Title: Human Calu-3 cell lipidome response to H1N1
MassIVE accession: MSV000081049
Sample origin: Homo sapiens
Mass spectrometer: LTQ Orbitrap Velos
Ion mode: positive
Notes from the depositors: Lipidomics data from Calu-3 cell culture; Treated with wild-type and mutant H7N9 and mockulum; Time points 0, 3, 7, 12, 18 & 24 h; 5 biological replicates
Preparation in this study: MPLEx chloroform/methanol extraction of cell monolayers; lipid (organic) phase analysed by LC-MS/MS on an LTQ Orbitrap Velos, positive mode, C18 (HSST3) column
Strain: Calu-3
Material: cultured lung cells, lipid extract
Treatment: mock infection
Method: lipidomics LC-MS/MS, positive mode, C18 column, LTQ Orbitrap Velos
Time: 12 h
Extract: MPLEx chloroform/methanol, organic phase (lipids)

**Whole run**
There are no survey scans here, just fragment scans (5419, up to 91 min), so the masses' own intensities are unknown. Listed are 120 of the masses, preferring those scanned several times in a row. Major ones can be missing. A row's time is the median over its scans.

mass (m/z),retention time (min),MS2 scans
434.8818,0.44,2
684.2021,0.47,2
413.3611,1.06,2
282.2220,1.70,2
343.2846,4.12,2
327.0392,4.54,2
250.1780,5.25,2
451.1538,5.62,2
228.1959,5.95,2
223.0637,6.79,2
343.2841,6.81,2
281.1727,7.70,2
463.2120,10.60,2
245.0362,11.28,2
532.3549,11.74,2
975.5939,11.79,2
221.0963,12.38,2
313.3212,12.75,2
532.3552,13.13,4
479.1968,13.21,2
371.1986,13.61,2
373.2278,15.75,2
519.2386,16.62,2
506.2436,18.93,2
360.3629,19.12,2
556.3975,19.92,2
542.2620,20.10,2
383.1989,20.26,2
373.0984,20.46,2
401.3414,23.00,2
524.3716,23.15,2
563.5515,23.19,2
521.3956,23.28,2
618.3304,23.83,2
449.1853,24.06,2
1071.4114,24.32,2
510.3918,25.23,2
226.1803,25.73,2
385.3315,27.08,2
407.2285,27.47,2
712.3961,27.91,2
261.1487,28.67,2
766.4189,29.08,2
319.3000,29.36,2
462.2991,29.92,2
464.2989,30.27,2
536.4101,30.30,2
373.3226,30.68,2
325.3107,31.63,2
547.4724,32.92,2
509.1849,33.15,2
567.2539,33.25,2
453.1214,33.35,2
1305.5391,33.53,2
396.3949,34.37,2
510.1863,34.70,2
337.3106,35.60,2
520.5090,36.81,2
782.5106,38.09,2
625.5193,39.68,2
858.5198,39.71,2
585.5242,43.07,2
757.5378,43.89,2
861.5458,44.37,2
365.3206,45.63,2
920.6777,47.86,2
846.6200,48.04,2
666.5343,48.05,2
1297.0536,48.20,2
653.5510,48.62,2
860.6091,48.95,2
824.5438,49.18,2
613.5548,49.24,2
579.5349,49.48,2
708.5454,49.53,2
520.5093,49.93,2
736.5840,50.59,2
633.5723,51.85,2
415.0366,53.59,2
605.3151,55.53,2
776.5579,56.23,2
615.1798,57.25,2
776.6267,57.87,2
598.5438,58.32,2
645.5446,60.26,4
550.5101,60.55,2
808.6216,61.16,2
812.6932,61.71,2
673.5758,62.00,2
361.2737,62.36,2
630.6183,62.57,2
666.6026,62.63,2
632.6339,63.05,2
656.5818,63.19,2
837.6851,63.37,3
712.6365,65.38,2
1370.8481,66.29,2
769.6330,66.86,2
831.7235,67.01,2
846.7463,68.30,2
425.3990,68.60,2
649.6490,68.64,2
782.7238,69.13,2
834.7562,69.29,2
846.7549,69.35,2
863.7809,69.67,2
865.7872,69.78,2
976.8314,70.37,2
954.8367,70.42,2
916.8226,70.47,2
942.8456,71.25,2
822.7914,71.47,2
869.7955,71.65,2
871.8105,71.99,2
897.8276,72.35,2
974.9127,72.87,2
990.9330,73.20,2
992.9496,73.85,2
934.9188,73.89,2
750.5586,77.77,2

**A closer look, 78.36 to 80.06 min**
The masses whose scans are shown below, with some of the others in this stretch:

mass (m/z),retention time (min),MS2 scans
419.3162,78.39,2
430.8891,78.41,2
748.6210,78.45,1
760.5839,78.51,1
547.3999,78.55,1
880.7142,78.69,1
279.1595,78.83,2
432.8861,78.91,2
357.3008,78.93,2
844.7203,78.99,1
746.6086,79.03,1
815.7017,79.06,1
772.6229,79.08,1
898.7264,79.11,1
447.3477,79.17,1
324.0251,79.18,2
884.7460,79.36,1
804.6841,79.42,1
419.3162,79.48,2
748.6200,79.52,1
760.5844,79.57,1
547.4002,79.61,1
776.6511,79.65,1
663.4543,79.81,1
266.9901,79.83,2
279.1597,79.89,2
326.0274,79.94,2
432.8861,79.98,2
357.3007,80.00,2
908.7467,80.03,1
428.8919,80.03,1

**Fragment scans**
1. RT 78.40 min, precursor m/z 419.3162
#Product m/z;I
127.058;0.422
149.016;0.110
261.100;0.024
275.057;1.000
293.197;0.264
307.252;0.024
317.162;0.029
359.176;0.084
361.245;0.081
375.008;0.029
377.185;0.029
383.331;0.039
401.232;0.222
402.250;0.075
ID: Ion formula C26H43O4+; adduct and structure open. This scan alone may not settle the call. Much of the strong signal is not assigned to this ion.

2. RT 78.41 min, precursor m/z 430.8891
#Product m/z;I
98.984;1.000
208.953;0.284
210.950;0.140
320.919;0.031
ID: Reads as inorganic or metal-containing ion.

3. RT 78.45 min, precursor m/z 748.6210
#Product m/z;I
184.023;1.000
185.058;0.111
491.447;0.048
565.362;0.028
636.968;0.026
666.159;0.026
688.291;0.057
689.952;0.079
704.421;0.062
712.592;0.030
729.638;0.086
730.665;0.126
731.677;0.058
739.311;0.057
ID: Best ion formula, uncertain: C42H87NO7P+.

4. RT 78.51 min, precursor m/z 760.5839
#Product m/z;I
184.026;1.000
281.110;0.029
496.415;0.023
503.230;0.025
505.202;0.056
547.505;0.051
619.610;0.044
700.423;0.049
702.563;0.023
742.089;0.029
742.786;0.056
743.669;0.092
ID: Best ion formula, uncertain: C42H83NO8P+. This scan alone may not settle the call. Much of the strong signal is not assigned to this ion.

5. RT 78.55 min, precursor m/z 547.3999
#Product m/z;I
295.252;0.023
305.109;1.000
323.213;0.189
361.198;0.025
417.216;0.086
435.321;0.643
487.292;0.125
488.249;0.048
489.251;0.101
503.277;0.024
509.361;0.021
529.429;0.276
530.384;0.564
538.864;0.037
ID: Ion formula C33H55O6+; adduct and structure open. This scan alone may not settle the call. Much of the strong signal is not assigned to this ion.

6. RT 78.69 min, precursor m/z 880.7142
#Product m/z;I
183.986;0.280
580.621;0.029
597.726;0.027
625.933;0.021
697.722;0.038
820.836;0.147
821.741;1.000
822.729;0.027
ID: Best ion formula, uncertain: C52H99NO7P+. Another ion of the same compound would help confirm this.

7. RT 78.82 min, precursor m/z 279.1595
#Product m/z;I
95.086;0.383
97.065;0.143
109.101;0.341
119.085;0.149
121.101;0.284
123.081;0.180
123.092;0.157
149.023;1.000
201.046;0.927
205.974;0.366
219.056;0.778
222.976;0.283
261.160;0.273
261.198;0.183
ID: Likely formula C16H22O4 ([M+H]+, ion C16H23O4+).

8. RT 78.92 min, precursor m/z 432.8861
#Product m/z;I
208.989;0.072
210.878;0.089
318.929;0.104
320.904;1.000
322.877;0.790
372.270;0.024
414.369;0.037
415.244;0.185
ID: Reads as inorganic or metal-containing ion. This scan alone may not settle the call.

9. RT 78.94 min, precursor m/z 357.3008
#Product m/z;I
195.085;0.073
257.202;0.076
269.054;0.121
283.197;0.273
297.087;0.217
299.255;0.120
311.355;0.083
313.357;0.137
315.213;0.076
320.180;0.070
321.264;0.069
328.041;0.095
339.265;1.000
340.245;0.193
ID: Best ion formula, uncertain: C21H41O4+. This scan alone may not settle the call. Much of the strong signal is not assigned to this ion.

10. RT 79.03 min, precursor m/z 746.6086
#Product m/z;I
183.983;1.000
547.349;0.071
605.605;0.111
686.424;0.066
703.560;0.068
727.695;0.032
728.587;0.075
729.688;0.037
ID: Best ion formula, uncertain: C42H85NO7P+. This scan alone may not settle the call. Much of the strong signal is not assigned to this ion.

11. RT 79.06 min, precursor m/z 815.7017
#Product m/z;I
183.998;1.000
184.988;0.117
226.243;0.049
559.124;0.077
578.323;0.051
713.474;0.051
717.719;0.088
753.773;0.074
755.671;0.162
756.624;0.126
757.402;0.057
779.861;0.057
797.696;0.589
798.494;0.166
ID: Best ion formula, uncertain: C47H96N2O6P+. This scan alone may not settle the call.

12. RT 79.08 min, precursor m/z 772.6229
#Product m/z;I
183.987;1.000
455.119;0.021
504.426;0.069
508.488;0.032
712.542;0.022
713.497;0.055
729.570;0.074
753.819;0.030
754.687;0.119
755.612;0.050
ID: Best ion formula, uncertain: C44H87NO7P+.

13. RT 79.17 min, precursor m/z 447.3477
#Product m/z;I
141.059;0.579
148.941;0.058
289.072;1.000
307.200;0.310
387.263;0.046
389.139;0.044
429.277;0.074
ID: Best ion formula, uncertain: C28H47O4+. This scan alone may not settle the call. Much of the strong signal is not assigned to this ion.

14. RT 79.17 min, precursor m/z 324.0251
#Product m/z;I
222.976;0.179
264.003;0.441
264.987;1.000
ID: Reads as inorganic or metal-containing ion. This scan alone may not settle the call.

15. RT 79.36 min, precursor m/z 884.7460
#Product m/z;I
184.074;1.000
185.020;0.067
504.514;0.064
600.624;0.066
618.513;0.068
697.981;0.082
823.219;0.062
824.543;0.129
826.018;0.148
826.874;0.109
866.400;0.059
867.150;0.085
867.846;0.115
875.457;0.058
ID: ether phosphatidylcholine; PC O-44:2; C52H102NO7P; [M+H]+. Only the total of carbons and double bonds is known.
Annotated peaks:
504.514 C34H66NO+
185.020 C4H10O6P+
184.074 C5H15NO4P+

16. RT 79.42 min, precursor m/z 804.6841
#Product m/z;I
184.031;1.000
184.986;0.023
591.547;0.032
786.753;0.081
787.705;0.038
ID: Best ion formula, uncertain: C46H95NO7P+. This scan alone may not settle the call.

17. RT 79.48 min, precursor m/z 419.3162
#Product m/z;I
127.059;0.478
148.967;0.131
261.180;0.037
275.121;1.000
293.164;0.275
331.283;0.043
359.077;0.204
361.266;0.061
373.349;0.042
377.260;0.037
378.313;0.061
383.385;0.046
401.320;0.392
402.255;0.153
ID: Best ion formula, uncertain: C26H43O4+. This scan alone may not settle the call. Much of the strong signal is not assigned to this ion.

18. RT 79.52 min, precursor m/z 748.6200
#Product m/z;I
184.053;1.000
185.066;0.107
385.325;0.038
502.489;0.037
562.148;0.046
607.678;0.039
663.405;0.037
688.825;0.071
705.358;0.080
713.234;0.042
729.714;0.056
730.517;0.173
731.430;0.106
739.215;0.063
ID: Likely the lipid PC O-34:0 (C42H86NO7P, [M+H]+).

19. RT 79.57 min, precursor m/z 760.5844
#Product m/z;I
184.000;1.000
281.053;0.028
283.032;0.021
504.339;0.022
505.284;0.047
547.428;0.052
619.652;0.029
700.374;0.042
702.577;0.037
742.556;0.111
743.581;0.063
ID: A weak lead: PC 34:1, C42H82NO8P, [M+H]+. This scan alone may not settle the call.
Annotated peaks:
184.000 C3H7NO6P+

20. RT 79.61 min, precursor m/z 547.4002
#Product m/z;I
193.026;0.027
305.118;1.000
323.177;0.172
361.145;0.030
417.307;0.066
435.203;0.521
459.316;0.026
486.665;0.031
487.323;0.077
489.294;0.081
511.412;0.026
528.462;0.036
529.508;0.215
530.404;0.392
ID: Ion formula C33H55O6+; adduct and structure open. This scan alone may not settle the call. Much of the strong signal is not assigned to this ion.

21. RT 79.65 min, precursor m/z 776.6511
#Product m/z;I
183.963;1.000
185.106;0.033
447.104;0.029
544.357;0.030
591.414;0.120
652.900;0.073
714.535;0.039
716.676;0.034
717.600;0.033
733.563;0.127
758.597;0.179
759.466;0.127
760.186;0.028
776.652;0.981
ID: Best ion formula, uncertain: C44H91NO7P+. This scan alone may not settle the call.

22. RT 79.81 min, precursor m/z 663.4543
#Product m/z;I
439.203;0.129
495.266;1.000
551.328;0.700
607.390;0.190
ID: Likely Tris(2,4-di-tert-butylphenyl)phosphate, CC(C)(C)c1ccc(OP(=O)(Oc2ccc(C(C)(C)C)cc2C(C)(C)C)Oc2ccc(C(C)(C)C)cc2C(C)(C)C)c(C(C)(C)C)c1 (C42H63O4P, [M+H]+). Likely class: Organic phosphoric acids and derivatives.
Annotated peaks:
607.390 C38H56O4P+ (C4H8 lost)
551.328 C34H48O4P+ (C8H16 lost)
495.266 C30H40O4P+ (C12H24 lost)
439.203 C26H32O4P+
Structure candidates for C42H63O4P [M+H]+, most likely first:
Tris(2,4-di-tert-butylphenyl)phosphate, CC(C)(C)c1ccc(OP(=O)(Oc2ccc(C(C)(C)C)cc2C(C)(C)C)Oc2ccc(C(C)(C)C)cc2C(C)(C)C)c(C(C)(C)C)c1 (80%)
tris(3,5-ditert-butylphenyl) phosphate, CC(C)(C)c1cc(OP(=O)(Oc2cc(C(C)(C)C)cc(C(C)(C)C)c2)Oc2cc(C(C)(C)C)cc(C(C)(C)C)c2)cc(C(C)(C)C)c1 (4%)
something else (16%)

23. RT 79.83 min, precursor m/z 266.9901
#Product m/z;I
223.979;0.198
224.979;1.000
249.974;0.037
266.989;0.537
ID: Reads as inorganic or metal-containing ion.

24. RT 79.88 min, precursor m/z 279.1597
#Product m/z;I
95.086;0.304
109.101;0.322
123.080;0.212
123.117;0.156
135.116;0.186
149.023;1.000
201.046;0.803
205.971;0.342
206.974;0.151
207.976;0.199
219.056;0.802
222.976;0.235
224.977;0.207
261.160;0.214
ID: Likely formula C16H22O4 ([M+H]+, ion C16H23O4+).

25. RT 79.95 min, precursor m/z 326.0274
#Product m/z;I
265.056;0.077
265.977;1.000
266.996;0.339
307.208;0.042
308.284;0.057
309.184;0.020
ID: Reads as inorganic or metal-containing ion. This scan alone may not settle the call.

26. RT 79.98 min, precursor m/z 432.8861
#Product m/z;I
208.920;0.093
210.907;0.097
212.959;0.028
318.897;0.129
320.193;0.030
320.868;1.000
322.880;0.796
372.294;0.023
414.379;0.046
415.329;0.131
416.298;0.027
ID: Reads as inorganic or metal-containing ion. This scan alone may not settle the call.

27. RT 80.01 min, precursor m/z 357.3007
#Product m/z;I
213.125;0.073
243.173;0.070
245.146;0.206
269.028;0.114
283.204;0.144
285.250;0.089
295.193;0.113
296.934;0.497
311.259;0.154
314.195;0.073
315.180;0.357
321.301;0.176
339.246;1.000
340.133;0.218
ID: Best ion formula, uncertain: C21H41O4+. This scan alone may not settle the call. Much of the strong signal is not assigned to this ion.

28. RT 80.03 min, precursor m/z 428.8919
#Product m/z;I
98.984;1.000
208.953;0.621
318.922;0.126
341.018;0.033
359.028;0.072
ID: Likely Tris(1,3-dichloro-2-propyl) phosphate, O=P(OC(CCl)CCl)(OC(CCl)CCl)OC(CCl)CCl or a close isomer (C9H15Cl6O4P, [M+H]+). Likely class: Organic phosphoric acids and derivatives.
Annotated peaks:
208.953 C3H8Cl2O4P+
Structure candidates for C9H15Cl6O4P [M+H]+, most likely first:
Tris(1,3-dichloro-2-propyl) phosphate, O=P(OC(CCl)CCl)(OC(CCl)CCl)OC(CCl)CCl (40%)
something else (60%)

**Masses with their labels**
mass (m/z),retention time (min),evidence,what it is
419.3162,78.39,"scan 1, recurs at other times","probably C26H43O4+ (the spectrum may be mixed) (perhaps background, or a peak's tail)"
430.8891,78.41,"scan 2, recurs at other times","probably an inorganic or metal-containing ion (perhaps background, or a peak's tail)"
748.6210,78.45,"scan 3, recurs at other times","tentatively C42H87NO7P+ (perhaps background, or a peak's tail)"
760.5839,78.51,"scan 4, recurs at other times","tentatively C42H83NO8P+ (the spectrum may be mixed) (perhaps background, or a peak's tail)"
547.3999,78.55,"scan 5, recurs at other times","probably C33H55O6+ (the spectrum may be mixed) (perhaps background, or a peak's tail)"
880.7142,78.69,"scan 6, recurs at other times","tentatively C52H99NO7P+ (perhaps background, or a peak's tail)"
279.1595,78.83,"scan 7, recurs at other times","probably C16H22O4 [M+H]+ (perhaps background, or a peak's tail)"
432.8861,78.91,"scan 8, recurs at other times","probably an inorganic or metal-containing ion (perhaps background, or a peak's tail)"
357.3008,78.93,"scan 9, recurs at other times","tentatively C21H41O4+ (the spectrum may be mixed) (perhaps background, or a peak's tail)"
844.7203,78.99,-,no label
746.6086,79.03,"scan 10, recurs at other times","tentatively C42H85NO7P+ (the spectrum may be mixed) (perhaps background, or a peak's tail)"
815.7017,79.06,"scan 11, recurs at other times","tentatively C47H96N2O6P+ (perhaps background, or a peak's tail)"
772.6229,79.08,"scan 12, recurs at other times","tentatively C44H87NO7P+ (perhaps background, or a peak's tail)"
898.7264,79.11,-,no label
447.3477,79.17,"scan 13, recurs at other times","tentatively C28H47O4+ (the spectrum may be mixed) (perhaps background, or a peak's tail)"
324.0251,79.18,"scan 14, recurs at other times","probably an inorganic or metal-containing ion (perhaps background, or a peak's tail)"
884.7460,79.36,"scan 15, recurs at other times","PC O-44:2, C52H102NO7P [M+H]+ (perhaps background, or a peak's tail)"
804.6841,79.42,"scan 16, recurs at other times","tentatively C46H95NO7P+ (perhaps background, or a peak's tail)"
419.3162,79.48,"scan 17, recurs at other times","tentatively C26H43O4+ (the spectrum may be mixed) (perhaps background, or a peak's tail)"
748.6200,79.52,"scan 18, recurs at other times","likely PC O-34:0, C42H86NO7P [M+H]+ (perhaps background, or a peak's tail)"
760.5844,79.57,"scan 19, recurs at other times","tentatively PC 34:1, C42H82NO8P [M+H]+ (perhaps background, or a peak's tail)"
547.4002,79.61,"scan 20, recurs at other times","probably C33H55O6+ (the spectrum may be mixed) (perhaps background, or a peak's tail)"
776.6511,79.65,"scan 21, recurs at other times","tentatively C44H91NO7P+ (perhaps background, or a peak's tail)"
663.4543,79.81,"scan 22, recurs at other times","likely Tris(2,4-di-tert-butylphenyl)phosphate, C42H63O4P [M+H]+, usually a lab contaminant (perhaps background, or a peak's tail)"
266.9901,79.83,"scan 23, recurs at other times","probably an inorganic or metal-containing ion (perhaps background, or a peak's tail)"
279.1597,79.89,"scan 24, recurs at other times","probably C16H22O4 [M+H]+ (perhaps background, or a peak's tail)"
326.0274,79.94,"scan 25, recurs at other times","probably an inorganic or metal-containing ion (perhaps background, or a peak's tail)"
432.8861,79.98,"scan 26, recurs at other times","probably an inorganic or metal-containing ion (perhaps background, or a peak's tail)"
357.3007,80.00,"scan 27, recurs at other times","tentatively C21H41O4+ (the spectrum may be mixed) (perhaps background, or a peak's tail)"
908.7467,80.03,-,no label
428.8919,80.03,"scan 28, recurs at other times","likely Tris(1,3-dichloro-2-propyl) phosphate or an isomer, C9H15Cl6O4P [M+H]+, usually a lab contaminant (perhaps background, or a peak's tail)"